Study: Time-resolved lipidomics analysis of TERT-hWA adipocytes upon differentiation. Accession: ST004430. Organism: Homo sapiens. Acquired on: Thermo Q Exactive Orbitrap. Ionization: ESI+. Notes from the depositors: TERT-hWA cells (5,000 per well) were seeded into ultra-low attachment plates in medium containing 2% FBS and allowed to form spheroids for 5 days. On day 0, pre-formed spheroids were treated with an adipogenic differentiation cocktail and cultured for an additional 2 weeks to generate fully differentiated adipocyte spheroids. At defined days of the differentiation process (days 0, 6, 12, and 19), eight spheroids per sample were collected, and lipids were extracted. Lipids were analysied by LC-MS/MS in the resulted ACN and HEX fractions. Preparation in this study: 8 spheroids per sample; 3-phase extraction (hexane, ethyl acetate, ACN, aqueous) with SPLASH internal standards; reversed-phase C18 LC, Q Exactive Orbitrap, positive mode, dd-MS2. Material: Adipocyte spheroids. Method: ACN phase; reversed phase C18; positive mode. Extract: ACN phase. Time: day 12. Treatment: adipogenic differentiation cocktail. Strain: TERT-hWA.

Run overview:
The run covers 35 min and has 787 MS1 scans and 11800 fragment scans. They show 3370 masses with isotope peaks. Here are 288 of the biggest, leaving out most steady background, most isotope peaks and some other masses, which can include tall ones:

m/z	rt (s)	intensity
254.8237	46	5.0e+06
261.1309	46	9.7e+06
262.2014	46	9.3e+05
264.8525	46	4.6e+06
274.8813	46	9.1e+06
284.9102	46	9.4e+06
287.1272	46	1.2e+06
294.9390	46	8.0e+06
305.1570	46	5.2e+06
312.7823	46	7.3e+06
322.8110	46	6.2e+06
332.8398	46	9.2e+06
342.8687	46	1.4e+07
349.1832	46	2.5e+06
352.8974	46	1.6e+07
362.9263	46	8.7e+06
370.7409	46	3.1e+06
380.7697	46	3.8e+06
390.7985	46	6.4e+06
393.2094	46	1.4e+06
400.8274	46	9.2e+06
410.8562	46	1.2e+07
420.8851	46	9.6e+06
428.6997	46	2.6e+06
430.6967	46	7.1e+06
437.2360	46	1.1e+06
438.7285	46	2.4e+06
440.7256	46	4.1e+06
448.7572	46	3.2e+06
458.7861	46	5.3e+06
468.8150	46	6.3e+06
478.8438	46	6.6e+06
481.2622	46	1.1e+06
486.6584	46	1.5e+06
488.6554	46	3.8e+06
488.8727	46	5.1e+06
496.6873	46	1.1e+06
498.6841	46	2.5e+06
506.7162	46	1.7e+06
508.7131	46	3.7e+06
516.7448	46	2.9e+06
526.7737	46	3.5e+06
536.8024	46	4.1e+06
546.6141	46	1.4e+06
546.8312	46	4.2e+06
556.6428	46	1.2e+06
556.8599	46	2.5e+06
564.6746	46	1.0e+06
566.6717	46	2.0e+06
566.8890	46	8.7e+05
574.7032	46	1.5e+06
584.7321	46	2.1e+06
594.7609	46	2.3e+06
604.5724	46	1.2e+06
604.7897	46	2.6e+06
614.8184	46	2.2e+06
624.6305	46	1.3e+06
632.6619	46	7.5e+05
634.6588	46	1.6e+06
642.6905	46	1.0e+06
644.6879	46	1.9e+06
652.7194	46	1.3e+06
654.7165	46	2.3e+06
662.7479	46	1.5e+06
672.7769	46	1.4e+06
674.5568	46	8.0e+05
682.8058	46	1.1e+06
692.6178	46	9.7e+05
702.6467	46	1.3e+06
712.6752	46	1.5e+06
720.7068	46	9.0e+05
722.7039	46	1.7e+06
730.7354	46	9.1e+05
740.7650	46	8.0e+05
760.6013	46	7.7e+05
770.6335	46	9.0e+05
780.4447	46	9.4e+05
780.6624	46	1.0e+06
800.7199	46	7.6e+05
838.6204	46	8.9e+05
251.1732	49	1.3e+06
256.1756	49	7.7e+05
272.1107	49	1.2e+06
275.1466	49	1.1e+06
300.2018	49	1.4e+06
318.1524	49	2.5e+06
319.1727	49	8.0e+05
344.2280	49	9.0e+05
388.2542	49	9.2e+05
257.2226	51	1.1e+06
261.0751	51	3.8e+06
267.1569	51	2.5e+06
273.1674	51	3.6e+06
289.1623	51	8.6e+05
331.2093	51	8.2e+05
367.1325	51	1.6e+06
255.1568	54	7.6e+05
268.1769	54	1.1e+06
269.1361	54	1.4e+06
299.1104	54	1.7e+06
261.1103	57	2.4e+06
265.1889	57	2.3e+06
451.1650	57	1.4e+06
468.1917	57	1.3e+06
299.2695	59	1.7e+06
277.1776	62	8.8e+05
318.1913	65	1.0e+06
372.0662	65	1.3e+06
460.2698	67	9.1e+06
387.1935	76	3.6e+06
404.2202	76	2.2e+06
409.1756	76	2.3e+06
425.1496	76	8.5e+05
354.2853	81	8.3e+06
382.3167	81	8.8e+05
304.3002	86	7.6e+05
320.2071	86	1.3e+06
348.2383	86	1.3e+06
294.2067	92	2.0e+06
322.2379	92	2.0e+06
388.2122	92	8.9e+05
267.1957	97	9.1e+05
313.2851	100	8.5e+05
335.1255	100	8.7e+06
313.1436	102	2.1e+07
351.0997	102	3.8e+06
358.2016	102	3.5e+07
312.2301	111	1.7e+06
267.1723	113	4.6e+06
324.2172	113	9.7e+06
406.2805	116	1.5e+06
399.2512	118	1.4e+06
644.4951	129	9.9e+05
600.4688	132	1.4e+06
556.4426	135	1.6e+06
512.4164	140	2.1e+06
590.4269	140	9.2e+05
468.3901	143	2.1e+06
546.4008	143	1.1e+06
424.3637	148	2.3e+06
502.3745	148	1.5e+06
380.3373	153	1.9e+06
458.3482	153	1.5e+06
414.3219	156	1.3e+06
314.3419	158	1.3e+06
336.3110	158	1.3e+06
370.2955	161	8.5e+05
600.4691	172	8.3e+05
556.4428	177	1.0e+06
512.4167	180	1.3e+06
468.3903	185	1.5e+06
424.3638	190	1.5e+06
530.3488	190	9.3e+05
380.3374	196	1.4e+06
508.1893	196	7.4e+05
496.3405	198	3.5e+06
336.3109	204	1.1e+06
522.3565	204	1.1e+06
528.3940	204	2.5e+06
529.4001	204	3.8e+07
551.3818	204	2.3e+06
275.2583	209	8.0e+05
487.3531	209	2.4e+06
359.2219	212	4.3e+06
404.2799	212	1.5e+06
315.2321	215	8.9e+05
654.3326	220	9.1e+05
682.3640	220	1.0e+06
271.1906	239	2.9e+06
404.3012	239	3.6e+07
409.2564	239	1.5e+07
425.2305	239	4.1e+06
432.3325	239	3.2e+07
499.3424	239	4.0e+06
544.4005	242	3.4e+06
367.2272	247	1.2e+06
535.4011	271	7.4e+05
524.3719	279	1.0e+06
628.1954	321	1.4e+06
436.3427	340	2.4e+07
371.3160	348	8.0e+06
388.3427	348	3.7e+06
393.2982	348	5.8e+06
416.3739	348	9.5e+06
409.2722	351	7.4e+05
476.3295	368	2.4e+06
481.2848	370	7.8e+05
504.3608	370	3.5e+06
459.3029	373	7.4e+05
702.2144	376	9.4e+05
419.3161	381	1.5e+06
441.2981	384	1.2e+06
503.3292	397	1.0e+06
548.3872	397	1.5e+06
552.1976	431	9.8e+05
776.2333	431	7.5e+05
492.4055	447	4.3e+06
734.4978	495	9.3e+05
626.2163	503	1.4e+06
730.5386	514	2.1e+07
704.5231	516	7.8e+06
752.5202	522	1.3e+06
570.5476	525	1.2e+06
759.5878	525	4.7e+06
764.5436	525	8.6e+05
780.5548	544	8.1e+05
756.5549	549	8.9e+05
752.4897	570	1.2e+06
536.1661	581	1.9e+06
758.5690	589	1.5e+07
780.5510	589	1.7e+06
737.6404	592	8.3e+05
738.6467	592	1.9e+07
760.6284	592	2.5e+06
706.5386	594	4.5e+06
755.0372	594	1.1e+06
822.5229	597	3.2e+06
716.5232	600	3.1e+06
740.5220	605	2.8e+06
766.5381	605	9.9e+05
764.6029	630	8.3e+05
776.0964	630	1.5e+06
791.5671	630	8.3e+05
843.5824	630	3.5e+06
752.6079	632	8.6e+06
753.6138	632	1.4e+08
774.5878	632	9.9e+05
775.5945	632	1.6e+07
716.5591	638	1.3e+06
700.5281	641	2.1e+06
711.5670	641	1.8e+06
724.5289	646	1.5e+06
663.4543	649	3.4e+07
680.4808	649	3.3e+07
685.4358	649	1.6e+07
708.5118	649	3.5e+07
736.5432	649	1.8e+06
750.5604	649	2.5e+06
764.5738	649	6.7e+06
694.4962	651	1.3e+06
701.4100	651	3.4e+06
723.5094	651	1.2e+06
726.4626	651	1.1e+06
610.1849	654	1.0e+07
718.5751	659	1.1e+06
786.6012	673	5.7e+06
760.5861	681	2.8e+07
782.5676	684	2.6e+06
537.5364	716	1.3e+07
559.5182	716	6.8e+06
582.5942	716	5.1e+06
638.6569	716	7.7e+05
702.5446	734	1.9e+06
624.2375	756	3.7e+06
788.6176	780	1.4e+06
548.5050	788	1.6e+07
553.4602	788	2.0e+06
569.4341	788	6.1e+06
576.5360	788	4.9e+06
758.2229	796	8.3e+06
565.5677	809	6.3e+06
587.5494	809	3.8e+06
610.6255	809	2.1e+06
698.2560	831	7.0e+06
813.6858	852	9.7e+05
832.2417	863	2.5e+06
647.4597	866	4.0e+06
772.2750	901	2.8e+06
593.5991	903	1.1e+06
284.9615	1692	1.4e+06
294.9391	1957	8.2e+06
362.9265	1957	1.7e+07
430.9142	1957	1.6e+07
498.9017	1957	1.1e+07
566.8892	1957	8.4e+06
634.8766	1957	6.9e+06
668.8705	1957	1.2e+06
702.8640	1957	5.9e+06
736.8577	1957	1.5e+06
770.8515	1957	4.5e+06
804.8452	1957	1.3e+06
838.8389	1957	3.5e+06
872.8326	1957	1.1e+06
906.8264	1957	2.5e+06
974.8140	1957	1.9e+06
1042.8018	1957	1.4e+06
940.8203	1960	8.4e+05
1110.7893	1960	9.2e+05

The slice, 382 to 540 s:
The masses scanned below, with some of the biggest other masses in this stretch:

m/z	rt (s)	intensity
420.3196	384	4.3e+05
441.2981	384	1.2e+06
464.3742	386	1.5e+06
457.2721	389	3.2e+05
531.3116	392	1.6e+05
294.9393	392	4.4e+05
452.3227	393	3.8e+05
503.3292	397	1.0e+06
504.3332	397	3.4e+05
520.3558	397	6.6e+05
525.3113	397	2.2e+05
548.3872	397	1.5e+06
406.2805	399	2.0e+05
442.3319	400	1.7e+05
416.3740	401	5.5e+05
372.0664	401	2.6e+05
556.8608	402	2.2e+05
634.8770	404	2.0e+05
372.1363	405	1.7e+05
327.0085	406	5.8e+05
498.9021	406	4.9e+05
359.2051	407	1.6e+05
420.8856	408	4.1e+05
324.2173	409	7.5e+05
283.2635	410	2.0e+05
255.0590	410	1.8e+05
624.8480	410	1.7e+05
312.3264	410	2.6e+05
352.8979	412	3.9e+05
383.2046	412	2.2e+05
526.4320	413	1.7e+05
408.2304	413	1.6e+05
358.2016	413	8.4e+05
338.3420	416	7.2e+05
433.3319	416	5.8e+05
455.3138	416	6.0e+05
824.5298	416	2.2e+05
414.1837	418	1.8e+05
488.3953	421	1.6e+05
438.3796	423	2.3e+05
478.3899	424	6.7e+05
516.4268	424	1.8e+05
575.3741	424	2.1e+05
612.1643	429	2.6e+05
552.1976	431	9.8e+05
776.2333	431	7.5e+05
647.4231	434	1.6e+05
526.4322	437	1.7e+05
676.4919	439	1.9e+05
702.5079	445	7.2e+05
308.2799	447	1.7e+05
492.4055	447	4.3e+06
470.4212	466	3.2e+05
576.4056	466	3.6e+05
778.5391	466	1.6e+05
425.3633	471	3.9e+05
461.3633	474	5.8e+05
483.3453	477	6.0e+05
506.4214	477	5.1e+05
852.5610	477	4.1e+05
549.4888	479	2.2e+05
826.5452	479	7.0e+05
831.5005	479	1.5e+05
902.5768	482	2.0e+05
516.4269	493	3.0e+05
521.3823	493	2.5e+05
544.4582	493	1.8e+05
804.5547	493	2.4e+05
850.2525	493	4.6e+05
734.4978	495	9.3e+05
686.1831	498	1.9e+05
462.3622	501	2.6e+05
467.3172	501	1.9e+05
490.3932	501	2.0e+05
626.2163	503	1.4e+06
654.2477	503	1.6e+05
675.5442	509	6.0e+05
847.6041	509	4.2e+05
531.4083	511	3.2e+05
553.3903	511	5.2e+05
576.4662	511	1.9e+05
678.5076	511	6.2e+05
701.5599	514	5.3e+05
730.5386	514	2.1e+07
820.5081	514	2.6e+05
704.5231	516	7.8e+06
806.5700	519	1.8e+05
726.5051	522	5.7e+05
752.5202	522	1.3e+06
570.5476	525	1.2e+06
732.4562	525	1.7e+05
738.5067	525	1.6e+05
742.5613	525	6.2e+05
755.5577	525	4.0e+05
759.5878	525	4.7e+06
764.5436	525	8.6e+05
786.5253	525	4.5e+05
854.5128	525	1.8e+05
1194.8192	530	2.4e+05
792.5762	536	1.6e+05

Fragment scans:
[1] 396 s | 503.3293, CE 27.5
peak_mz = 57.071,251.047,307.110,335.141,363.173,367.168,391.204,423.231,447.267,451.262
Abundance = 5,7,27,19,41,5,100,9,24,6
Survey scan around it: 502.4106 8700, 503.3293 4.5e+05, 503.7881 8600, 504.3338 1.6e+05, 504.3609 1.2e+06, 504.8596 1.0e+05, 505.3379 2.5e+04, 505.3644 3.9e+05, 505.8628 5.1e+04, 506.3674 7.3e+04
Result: Tentatively bis(2,4-ditert-butylphenyl) ethyl phosphate, CCOP(=O)(Oc1ccc(C(C)(C)C)cc1C(C)(C)C)Oc1ccc(C(C)(C)C)cc1C(C)(C)C (C30H47O4P, [M+H]+).
Structure candidates for C30H47O4P [M+H]+, most likely first:
0.66 bis(2,4-ditert-butylphenyl) ethyl phosphate, CCOP(=O)(Oc1ccc(C(C)(C)C)cc1C(C)(C)C)Oc1ccc(C(C)(C)C)cc1C(C)(C)C
0.34 none of these
Peak assignments:
57.071: C4H9+
251.047: C12H12O4P+
307.110: C16H20O4P+ loss of C14H28
335.141: C18H24O4P+ loss of C12H24
363.173: C20H28O4P+ loss of C10H20
391.204: C22H32O4P+ loss of C8H16
447.267: C26H40O4P+ loss of C4H8

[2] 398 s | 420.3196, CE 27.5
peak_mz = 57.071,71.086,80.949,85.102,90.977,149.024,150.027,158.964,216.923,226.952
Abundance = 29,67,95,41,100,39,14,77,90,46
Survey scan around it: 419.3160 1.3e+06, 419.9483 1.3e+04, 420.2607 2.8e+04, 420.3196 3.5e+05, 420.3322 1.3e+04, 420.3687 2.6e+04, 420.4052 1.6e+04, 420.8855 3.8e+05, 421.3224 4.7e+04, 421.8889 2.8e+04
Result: The ion is C26H43O4+. What was isolated is the M+1 isotope of that ion.

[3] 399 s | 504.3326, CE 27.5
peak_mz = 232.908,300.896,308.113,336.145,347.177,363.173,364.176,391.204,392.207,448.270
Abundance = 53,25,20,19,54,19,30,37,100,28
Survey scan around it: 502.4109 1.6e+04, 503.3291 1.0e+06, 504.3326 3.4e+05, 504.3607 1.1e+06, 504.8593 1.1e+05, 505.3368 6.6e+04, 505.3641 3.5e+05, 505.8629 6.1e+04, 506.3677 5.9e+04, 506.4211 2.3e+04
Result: The ion is C30H48O4P+. What was isolated is the M+1 isotope of that ion. The spectrum may be mixed.

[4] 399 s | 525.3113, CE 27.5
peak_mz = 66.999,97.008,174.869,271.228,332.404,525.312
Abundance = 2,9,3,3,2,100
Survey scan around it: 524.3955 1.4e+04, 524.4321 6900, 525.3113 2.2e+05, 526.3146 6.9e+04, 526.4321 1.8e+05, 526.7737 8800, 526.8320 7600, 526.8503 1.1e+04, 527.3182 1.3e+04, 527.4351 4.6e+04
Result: Elutes with scan 1, and the two masses fit one molecule, C30H47O4P, as [M+H]+ there and [M+Na]+ here. The ion is then C30H47NaO4P+.

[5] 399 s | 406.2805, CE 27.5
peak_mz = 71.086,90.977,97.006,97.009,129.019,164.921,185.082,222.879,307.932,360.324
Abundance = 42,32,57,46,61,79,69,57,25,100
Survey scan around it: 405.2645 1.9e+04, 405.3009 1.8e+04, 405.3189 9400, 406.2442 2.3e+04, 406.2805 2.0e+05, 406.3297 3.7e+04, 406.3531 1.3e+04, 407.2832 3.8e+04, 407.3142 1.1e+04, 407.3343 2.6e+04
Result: Tentative composition C20H40NO7+. Some main peaks are unassigned, so the spectrum may be mixed.

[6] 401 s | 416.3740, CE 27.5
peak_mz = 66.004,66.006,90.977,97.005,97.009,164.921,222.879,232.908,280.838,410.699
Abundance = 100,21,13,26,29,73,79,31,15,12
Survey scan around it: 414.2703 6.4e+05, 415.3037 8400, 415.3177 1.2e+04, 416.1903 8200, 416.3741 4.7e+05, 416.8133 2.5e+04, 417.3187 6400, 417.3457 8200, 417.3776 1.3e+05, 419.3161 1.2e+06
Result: Tentative composition C24H50NO4+. This scan alone may not settle the call. Some main peaks are unassigned, so the spectrum may be mixed.

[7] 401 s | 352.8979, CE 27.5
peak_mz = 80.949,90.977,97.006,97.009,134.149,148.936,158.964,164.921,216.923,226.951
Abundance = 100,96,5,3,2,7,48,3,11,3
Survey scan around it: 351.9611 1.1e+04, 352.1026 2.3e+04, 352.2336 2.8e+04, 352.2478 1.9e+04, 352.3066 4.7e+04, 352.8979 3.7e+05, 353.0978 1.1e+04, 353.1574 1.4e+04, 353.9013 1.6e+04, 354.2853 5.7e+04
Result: Likely inorganic or metal-containing ion.

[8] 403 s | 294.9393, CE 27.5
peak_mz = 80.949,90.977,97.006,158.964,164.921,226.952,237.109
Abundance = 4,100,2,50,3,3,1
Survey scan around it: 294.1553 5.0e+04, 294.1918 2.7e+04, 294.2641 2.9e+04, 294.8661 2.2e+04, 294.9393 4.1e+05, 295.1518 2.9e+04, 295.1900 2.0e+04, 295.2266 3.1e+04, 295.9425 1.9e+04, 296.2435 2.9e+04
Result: Likely salt cluster ion.

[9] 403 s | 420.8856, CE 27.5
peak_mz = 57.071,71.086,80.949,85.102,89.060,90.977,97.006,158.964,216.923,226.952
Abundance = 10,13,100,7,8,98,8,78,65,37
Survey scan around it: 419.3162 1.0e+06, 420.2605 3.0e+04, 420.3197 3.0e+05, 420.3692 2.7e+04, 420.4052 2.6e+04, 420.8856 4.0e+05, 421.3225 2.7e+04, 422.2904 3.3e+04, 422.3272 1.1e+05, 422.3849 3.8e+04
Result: Likely inorganic or metal-containing ion.

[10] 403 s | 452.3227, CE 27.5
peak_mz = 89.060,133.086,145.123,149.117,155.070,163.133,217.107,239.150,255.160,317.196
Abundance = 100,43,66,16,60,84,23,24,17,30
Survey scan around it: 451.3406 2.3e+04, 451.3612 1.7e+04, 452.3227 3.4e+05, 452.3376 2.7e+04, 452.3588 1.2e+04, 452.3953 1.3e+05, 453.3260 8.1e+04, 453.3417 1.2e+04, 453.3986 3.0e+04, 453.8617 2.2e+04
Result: Likely Bis[2-(2-butoxyethoxy)ethyl] hexandioate, CCCCOCCOCCOC(=O)CCCCC(=O)OCCOCCOCCCC (C22H42O8, [M+NH4]+).
Structure candidates for C22H42O8 [M+NH4]+, most likely first:
0.71 Bis[2-(2-butoxyethoxy)ethyl] hexandioate, CCCCOCCOCCOC(=O)CCCCC(=O)OCCOCCOCCCC
0.29 none of these
Peak assignments:
89.060: C4H9O2+
133.086: C6H13O3+
145.123: C8H17O2+ (piece *CCOCCOCCCC)
149.117: C7H17O3+
155.070: C8H11O3+
163.133: C8H19O3+ (piece *OCCOCCOCCCC)
217.107: C10H17O5+
239.150: C10H23O6+

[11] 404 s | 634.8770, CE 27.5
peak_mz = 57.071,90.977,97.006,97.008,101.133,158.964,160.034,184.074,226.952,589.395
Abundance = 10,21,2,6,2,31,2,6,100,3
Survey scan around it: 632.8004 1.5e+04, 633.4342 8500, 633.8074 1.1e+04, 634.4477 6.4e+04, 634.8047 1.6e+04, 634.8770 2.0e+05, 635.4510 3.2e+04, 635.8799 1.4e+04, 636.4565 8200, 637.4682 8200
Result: Likely salt cluster ion.

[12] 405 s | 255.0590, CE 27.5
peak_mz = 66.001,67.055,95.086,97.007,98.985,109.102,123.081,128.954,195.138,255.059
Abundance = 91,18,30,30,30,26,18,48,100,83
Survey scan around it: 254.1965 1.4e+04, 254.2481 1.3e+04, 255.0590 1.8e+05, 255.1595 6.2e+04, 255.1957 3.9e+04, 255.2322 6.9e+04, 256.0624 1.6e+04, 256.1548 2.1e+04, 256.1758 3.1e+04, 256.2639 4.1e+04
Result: No confident formula. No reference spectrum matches. The spectrum may be mixed.

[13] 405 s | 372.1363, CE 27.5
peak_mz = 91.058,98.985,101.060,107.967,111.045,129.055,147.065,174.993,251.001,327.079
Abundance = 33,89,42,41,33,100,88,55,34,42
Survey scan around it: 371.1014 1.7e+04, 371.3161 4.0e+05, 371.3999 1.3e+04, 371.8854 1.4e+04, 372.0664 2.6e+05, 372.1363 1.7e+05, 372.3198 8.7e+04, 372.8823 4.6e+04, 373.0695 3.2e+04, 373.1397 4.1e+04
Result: Losses from the precursor: C2H7N to 327.079. Fragments with one fitting formula: 147.065 C6H11O4+, 129.055 C6H9O3+, 111.045 C6H7O2+, 101.060 C5H9O2+. No confident formula. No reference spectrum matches. The spectrum may be mixed.

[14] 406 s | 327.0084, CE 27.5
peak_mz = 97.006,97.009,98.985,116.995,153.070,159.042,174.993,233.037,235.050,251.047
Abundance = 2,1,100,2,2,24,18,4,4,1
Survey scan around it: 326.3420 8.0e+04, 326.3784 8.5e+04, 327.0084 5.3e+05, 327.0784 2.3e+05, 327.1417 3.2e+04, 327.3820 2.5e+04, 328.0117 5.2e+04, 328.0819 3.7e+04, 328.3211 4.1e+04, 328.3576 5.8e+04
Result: Tentative composition C9H19Cl3O4P+.

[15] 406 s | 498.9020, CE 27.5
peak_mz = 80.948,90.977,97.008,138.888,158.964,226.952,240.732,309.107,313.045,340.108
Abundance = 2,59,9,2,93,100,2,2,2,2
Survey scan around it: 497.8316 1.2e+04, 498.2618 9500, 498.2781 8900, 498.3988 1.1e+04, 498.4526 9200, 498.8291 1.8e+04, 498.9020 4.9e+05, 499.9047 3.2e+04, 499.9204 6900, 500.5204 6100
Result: Likely salt cluster ion.

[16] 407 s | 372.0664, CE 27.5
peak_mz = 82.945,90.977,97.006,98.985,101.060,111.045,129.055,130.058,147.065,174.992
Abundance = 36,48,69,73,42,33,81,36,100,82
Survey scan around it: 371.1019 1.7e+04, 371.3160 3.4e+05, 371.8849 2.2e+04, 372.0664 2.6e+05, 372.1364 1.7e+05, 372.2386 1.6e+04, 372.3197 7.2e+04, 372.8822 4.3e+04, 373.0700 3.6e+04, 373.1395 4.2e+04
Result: Fragments with one fitting formula: 147.065 C6H11O4+, 129.055 C6H9O3+, 111.045 C6H7O2+, 101.060 C5H9O2+. No confident formula. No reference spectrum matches. The spectrum may be mixed.

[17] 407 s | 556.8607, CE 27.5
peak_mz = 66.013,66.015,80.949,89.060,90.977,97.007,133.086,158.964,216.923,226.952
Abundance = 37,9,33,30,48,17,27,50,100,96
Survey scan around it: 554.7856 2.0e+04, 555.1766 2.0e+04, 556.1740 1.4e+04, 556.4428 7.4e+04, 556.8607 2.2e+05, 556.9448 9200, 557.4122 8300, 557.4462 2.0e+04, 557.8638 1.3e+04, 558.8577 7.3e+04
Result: Likely inorganic or metal-containing ion.

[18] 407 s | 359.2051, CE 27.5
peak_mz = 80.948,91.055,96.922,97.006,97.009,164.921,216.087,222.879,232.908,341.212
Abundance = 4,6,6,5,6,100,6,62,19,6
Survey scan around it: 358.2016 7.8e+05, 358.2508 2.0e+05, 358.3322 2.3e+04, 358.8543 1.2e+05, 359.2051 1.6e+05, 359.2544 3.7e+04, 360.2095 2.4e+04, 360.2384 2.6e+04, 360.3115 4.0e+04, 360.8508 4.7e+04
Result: Tentative composition C21H28NO4+. What was isolated is the M+1 isotope of that ion. The spectrum may be mixed.

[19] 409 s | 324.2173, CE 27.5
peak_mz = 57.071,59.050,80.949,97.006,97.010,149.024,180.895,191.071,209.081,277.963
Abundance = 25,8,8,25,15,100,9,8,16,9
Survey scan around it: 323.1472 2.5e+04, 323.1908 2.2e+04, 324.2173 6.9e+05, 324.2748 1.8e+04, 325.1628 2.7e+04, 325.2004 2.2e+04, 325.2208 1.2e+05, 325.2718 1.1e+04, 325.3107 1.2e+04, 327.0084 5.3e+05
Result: Likely formula C18H26O4 ([M+NH4]+, ion C18H30NO4+). This scan alone may not settle the call.
Peak assignments:
57.071: C4H9+
59.050: C3H7O+
149.024: C8H5O3+
209.081: C11H13O4+ loss of C7H17N

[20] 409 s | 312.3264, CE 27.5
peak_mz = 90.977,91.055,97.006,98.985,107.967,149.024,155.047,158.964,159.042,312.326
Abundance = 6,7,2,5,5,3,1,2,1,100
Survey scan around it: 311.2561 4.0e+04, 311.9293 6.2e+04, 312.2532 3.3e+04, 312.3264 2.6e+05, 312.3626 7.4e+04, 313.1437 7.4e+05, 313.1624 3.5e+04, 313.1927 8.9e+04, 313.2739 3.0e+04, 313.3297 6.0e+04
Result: Tentative composition C20H42NO+. This scan alone may not settle the call. The spectrum may be mixed.

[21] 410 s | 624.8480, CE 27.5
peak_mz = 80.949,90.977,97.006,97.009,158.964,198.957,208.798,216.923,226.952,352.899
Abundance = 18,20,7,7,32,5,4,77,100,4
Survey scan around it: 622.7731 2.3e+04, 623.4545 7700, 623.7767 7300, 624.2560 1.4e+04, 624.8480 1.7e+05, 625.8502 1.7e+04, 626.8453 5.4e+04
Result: Likely inorganic or metal-containing ion.

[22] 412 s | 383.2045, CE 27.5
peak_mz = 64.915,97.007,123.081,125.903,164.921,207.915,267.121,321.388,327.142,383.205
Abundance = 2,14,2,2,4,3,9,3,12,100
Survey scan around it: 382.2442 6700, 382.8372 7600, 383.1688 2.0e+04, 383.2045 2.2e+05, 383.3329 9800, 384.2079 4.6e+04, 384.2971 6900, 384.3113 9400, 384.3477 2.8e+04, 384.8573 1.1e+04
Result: The ion is C18H32NaO7+. This scan alone may not settle the call.

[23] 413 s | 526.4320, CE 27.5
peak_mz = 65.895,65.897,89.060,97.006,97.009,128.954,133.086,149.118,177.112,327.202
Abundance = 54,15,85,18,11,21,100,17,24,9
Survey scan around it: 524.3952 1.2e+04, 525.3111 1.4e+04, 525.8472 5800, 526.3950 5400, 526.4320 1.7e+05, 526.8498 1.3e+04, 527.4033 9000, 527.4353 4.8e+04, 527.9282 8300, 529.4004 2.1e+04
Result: Tentative composition C27H60NO8+. The call may need more than this one scan.
Structure candidates for C27H56O8 [M+NH4]+, most likely first:
0.28 CCCCCCCCCCCCCOCCOCCOCCOCCOCCOCCOCCO
0.03 CC(C)CCCCCCCCCCOCCOCCOCCOCCOCCOCCOCCO
0.69 none of these
Peak assignments:
149.118: C7H17O3+
327.202: C14H31O8+ loss of C13H29N

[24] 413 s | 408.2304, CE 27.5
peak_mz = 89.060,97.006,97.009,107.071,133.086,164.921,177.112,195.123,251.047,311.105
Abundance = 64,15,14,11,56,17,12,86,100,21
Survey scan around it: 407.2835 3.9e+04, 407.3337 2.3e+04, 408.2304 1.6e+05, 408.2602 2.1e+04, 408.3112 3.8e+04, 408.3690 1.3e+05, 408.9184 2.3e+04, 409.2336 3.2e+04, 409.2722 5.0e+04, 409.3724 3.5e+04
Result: Fragments with one fitting formula: 133.086 C6H13O3+, 107.071 C4H11O3+, 89.060 C4H9O2+. Commonly read as 133.086 (polyethylene glycol unit), 89.060 (polyethylene glycol unit), though other structures fit. No confident formula. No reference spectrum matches. The spectrum may be mixed.

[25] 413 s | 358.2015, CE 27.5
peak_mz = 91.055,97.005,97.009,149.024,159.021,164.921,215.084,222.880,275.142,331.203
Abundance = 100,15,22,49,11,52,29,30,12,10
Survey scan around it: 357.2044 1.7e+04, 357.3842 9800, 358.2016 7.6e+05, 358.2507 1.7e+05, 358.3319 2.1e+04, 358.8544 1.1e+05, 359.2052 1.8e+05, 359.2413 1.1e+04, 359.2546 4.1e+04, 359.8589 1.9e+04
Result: Tentative composition C21H28NO4+. This scan alone may not settle the call.

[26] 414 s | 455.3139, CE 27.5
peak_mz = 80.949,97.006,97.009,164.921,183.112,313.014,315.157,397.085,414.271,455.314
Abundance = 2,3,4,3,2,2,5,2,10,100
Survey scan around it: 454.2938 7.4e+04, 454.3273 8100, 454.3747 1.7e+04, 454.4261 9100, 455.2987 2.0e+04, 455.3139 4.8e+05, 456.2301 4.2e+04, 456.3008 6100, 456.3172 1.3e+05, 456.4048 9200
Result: Tentative composition C27H44NaO4+. This scan alone may not settle the call.

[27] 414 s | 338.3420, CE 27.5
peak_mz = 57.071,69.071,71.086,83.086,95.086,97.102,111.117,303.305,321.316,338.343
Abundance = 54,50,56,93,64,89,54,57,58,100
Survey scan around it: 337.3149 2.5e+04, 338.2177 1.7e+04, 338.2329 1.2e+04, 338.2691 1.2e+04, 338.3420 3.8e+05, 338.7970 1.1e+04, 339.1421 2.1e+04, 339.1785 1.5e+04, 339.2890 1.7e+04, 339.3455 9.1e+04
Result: Likely formula C22H43NO ([M+H]+, ion C22H44NO+).
Peak assignments:
57.071: C4H9+
69.071: C5H9+
71.086: C5H11+
83.086: C6H11+
95.086: C7H11+
97.102: C7H13+
111.117: C8H15+
303.305: C22H39+ loss of H2O + NH3
321.316: C22H41O+ loss of NH3
338.343: C22H44NO+ precursor

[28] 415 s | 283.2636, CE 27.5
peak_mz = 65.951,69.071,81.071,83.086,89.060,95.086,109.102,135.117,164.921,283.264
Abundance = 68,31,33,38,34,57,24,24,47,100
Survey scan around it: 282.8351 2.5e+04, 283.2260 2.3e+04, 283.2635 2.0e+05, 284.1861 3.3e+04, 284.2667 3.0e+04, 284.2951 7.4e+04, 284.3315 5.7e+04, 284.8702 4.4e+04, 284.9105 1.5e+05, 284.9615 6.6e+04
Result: Likely formula C18H34O2 ([M+H]+, ion C18H35O2+).
Peak assignments:
69.071: C5H9+
81.071: C6H9+
83.086: C6H11+
95.086: C7H11+ loss of C11H24O2
109.102: C8H13+ loss of C10H22O2
135.117: C10H15+
283.264: C18H35O2+ precursor

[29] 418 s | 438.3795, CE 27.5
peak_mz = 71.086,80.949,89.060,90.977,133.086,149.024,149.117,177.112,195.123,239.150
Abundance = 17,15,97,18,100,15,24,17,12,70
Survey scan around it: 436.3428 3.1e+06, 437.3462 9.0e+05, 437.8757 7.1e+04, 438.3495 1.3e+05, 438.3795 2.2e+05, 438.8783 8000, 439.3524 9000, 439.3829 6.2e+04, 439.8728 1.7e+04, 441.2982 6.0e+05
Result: Likely formula C23H48O6 ([M+NH4]+, ion C23H52NO6+). Class: Organooxygen compounds.
Structure candidates for C23H48O6 [M+NH4]+, most likely first:
0.13 2-[2-[2-[2-(2-tridecoxyethoxy)ethoxy]ethoxy]ethoxy]ethanol, CCCCCCCCCCCCCOCCOCCOCCOCCOCCO
0.08 CCCCCCCCCCCC(C)OCCOCCOCCOCCOCCO (in silico)
0.03 CCCCCCCC(CCCCC)OCCOCCOCCOCCOCCO
0.76 none of these
Peak assignments:
71.086: C5H11+
149.117: C7H17O3+
195.123: C8H19O5+
239.150: C10H23O6+ loss of C13H29N

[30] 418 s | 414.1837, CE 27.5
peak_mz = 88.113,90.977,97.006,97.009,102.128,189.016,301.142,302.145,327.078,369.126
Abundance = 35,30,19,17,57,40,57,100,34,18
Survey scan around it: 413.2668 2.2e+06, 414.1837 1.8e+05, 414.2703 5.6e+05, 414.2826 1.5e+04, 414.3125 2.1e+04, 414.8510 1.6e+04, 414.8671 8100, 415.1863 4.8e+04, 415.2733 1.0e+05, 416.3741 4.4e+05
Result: Fragments with one fitting formula: 102.128 C6H16N+, 88.113 C5H14N+. No confident formula. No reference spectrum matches. The spectrum may be mixed.

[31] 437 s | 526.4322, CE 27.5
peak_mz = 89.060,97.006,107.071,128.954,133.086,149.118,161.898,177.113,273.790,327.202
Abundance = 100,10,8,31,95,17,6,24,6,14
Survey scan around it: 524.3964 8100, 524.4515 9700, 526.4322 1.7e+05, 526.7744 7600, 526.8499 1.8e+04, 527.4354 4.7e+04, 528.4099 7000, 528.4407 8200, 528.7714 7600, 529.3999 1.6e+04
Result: Likely formula C27H56O8 ([M+NH4]+, ion C27H60NO8+).
Structure candidates for C27H56O8 [M+NH4]+, most likely first:
0.27 CCCCCCCCCCCCCOCCOCCOCCOCCOCCOCCOCCO
0.07 CC(C)CCCCCCCCCCOCCOCCOCCOCCOCCOCCOCCO
0.04 CCCCCCCCCCCC(C)OCCOCCOCCOCCOCCOCCOCCO (in silico)
0.62 none of these
Peak assignments:
107.071: C4H11O3+
149.118: C7H17O3+
327.202: C14H31O8+ loss of C13H29N

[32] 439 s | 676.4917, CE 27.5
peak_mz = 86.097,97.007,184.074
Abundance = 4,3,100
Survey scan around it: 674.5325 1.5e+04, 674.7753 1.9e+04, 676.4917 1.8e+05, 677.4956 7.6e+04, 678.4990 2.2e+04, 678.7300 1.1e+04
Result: Lipid PC 28:1 (C36H70NO8P, [M+H]+); chains and positions are not fixed.
Peak assignments:
86.097: C5H12N+
184.074: C5H15NO4P+

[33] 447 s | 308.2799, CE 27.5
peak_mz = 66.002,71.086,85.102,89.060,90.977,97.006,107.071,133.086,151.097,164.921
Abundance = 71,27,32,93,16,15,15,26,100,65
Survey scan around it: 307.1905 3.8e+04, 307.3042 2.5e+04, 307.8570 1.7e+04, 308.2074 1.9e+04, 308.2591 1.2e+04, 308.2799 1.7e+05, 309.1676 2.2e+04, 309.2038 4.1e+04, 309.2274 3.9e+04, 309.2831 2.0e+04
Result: Likely formula C16H34O4 ([M+NH4]+, ion C16H38NO4+).
Structure candidates for C16H34O4 [M+NH4]+, most likely first:
0.21 2-[2-(2-decoxyethoxy)ethoxy]ethanol, CCCCCCCCCCOCCOCCOCCO
0.16 2-[2-(2-decan-2-yloxyethoxy)ethoxy]ethanol, CCCCCCCCC(C)OCCOCCOCCO
0.03 2-[2-[2-(3-methylnonoxy)ethoxy]ethoxy]ethanol, CCCCCCC(C)CCOCCOCCOCCO
0.03 2-[2-(2-decan-3-yloxyethoxy)ethoxy]ethanol, CCCCCCCC(CC)OCCOCCOCCO
0.57 none of these
Peak assignments:
71.086: C5H11+
85.102: C6H13+
107.071: C4H11O3+
151.097: C6H15O4+ loss of C10H23N

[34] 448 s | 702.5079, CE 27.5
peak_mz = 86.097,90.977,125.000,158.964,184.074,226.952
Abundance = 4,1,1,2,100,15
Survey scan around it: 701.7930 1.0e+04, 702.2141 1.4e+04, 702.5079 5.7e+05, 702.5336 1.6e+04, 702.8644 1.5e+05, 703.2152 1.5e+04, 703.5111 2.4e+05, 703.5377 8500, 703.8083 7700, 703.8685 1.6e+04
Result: Fragments are those of a phosphatidylcholine. Mass fits PC 30:2, C38H72NO8P, as [M+H]+.
Peak assignments:
86.097: C5H12N+
184.074: C5H15NO4P+

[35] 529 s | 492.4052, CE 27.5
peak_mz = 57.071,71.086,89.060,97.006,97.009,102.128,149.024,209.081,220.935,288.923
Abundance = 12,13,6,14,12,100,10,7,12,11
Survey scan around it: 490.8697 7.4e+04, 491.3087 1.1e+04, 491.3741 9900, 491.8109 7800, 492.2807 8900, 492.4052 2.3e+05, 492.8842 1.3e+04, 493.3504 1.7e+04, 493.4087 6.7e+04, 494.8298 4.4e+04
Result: Tentative composition C30H54NO4+.
Peak assignments:
57.071: C4H9+
71.086: C5H11+
149.024: C8H5O3+
209.081: C11H13O4+

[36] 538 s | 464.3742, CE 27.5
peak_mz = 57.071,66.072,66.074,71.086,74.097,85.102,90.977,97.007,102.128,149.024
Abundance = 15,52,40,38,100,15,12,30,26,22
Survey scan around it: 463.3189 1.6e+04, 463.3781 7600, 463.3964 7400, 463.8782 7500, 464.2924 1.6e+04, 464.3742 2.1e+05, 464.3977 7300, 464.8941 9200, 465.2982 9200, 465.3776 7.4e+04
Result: The ion is C28H50NO4+. This scan alone may not settle the call.
Peak assignments:
57.071: C4H9+
71.086: C5H11+
74.097: C4H12N+
85.102: C6H13+
102.128: C6H16N+
149.024: C8H5O3+

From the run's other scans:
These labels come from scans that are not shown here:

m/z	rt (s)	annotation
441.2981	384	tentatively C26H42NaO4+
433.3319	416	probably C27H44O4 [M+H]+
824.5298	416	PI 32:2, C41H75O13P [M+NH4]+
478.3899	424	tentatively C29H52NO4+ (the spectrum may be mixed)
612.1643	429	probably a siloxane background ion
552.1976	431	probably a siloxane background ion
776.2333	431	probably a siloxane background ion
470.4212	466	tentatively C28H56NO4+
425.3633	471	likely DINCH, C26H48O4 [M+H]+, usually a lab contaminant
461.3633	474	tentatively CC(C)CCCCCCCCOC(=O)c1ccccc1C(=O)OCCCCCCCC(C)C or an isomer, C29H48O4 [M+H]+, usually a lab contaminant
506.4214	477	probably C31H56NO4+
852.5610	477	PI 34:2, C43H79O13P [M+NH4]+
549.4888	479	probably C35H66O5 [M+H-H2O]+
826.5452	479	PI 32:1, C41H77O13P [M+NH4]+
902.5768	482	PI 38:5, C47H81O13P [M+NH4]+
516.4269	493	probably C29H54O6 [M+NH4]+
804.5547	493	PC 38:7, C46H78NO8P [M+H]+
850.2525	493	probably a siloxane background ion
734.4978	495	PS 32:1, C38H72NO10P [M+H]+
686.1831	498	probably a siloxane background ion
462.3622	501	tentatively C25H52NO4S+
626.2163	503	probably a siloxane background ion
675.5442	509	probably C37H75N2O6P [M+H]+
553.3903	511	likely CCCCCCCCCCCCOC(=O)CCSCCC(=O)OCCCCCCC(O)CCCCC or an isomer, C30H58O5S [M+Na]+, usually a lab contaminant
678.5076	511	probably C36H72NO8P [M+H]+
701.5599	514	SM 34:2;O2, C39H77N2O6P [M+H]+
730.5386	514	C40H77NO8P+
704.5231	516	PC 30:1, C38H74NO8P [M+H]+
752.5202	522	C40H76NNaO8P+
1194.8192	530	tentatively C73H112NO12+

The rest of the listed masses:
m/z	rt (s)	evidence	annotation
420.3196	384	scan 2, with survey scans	probably an isotope peak of 419.3161
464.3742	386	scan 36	probably C28H50NO4+
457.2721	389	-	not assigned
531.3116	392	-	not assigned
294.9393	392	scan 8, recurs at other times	probably a salt cluster ion (perhaps background, or a peak's tail)
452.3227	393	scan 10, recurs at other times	likely Bis[2-(2-butoxyethoxy)ethyl] hexandioate, C22H42O8 [M+NH4]+, usually a lab contaminant (perhaps background, or a peak's tail)
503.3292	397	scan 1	tentatively bis(2,4-ditert-butylphenyl) ethyl phosphate, C30H47O4P [M+H]+, usually a lab contaminant
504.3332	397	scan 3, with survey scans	probably an isotope peak of 503.3292
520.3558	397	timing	probably [M+NH4]+ of the molecule that gives 503.3292 (tentatively bis(2,4-ditert-butylphenyl) ethyl phosphate), usually a lab contaminant
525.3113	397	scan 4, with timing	probably [M+Na]+ of the molecule that gives 503.3292 (tentatively bis(2,4-ditert-butylphenyl) ethyl phosphate), usually a lab contaminant
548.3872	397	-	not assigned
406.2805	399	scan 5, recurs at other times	tentatively C20H40NO7+ (the spectrum may be mixed) (perhaps background, or a peak's tail)
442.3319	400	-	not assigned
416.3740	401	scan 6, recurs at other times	tentatively C24H50NO4+ (the spectrum may be mixed) (perhaps background, or a peak's tail)
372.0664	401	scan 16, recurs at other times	not assigned (perhaps background, or a peak's tail)
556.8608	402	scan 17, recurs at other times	probably an inorganic or metal-containing ion (perhaps background, or a peak's tail)
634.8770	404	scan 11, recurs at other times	probably a salt cluster ion (perhaps background, or a peak's tail)
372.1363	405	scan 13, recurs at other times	not assigned (perhaps background, or a peak's tail)
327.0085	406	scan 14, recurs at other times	tentatively C9H19Cl3O4P+ (perhaps background, or a peak's tail)
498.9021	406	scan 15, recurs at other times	probably a salt cluster ion (perhaps background, or a peak's tail)
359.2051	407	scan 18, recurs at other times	perhaps an isotope peak of C21H28NO4+ (perhaps background, or a peak's tail)
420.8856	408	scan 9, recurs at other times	probably an inorganic or metal-containing ion (perhaps background, or a peak's tail)
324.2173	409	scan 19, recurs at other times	probably C18H26O4 [M+NH4]+ (perhaps background, or a peak's tail)
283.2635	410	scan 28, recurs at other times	probably C18H34O2 [M+H]+ (perhaps background, or a peak's tail)
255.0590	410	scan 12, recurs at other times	not assigned (perhaps background, or a peak's tail)
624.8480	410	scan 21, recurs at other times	probably an inorganic or metal-containing ion (perhaps background, or a peak's tail)
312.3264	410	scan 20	tentatively C20H42NO+ (the spectrum may be mixed)
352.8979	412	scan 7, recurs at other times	probably an inorganic or metal-containing ion (perhaps background, or a peak's tail)
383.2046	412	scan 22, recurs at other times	probably C18H32NaO7+ (perhaps background, or a peak's tail)
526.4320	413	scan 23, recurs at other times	tentatively C27H60NO8+ (perhaps background, or a peak's tail)
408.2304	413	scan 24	not assigned
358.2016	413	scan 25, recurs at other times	tentatively C21H28NO4+ (perhaps background, or a peak's tail)
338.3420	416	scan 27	probably C22H43NO [M+H]+
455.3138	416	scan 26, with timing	probably [M+Na]+ of the molecule that gives 433.3319 (C27H44O4)
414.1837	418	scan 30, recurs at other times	not assigned (perhaps background, or a peak's tail)
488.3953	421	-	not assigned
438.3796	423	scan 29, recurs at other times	probably C23H48O6 [M+NH4]+ (perhaps background, or a peak's tail)
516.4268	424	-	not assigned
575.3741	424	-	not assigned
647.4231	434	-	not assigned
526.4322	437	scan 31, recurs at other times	probably C27H56O8 [M+NH4]+ (perhaps background, or a peak's tail)
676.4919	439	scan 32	PC 28:1, C36H70NO8P [M+H]+
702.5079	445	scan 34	PC 30:2, C38H72NO8P [M+H]+
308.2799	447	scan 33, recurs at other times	probably C16H34O4 [M+NH4]+ (perhaps background, or a peak's tail)
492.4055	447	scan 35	tentatively C30H54NO4+
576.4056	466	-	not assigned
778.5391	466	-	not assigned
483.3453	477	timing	probably [M+Na]+ of the molecule that gives 461.3633 (C29H48O4), usually a lab contaminant
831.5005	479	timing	probably [M+Na]+ of the molecule that gives 826.5452 (PI 32:1)
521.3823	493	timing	probably [M+Na]+ of the molecule that gives 516.4269 (C29H54O6)
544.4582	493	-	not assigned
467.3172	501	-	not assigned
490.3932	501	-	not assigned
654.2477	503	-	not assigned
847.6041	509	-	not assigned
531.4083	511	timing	probably [M+H]+ of the molecule that gives 553.3903 (likely CCCCCCCCCCCCOC(=O)CCSCCC(=O)OCCCCCCC(O)CCCCC or an isomer), usually a lab contaminant
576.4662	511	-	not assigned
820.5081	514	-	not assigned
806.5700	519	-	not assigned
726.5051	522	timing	probably [M+Na]+ of the molecule that gives 704.5231 (PC 30:1)
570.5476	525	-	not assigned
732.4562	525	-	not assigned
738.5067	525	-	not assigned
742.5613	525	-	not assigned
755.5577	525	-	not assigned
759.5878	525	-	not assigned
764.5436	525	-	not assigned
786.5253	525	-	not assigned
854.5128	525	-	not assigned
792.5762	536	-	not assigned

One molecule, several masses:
- At 397 s, 3 masses probably come from one molecule, tentatively bis(2,4-ditert-butylphenyl) ethyl phosphate (C30H47O4P), usually a lab contaminant: 503.3292 [M+H]+, 525.3113 [M+Na]+ and 520.3558 [M+NH4]+.
- At 416 s, 2 masses probably come from one molecule, C27H44O4: 433.3319 [M+H]+ and 455.3138 [M+Na]+.
- At 474 s, 2 masses probably come from one molecule, tentatively CC(C)CCCCCCCCOC(=O)c1ccccc1C(=O)OCCCCCCCC(C)C or an isomer (C29H48O4), usually a lab contaminant: 461.3633 [M+H]+ and 483.3453 [M+Na]+.
- At 479 s, 2 masses probably come from one molecule, PI 32:1 (C41H77O13P): 826.5452 [M+NH4]+ and 831.5005 [M+Na]+.
- At 493 s, 2 masses probably come from one molecule, C29H54O6: 516.4269 [M+NH4]+ and 521.3823 [M+Na]+.
- At 511 s, 2 masses probably come from one molecule, likely CCCCCCCCCCCCOC(=O)CCSCCC(=O)OCCCCCCC(O)CCCCC or an isomer (C30H58O5S), usually a lab contaminant: 553.3903 [M+Na]+ and 531.4083 [M+H]+.
- At 516 s, 2 masses probably come from one molecule, PC 30:1 (C38H74NO8P): 704.5231 [M+H]+ and 726.5051 [M+Na]+.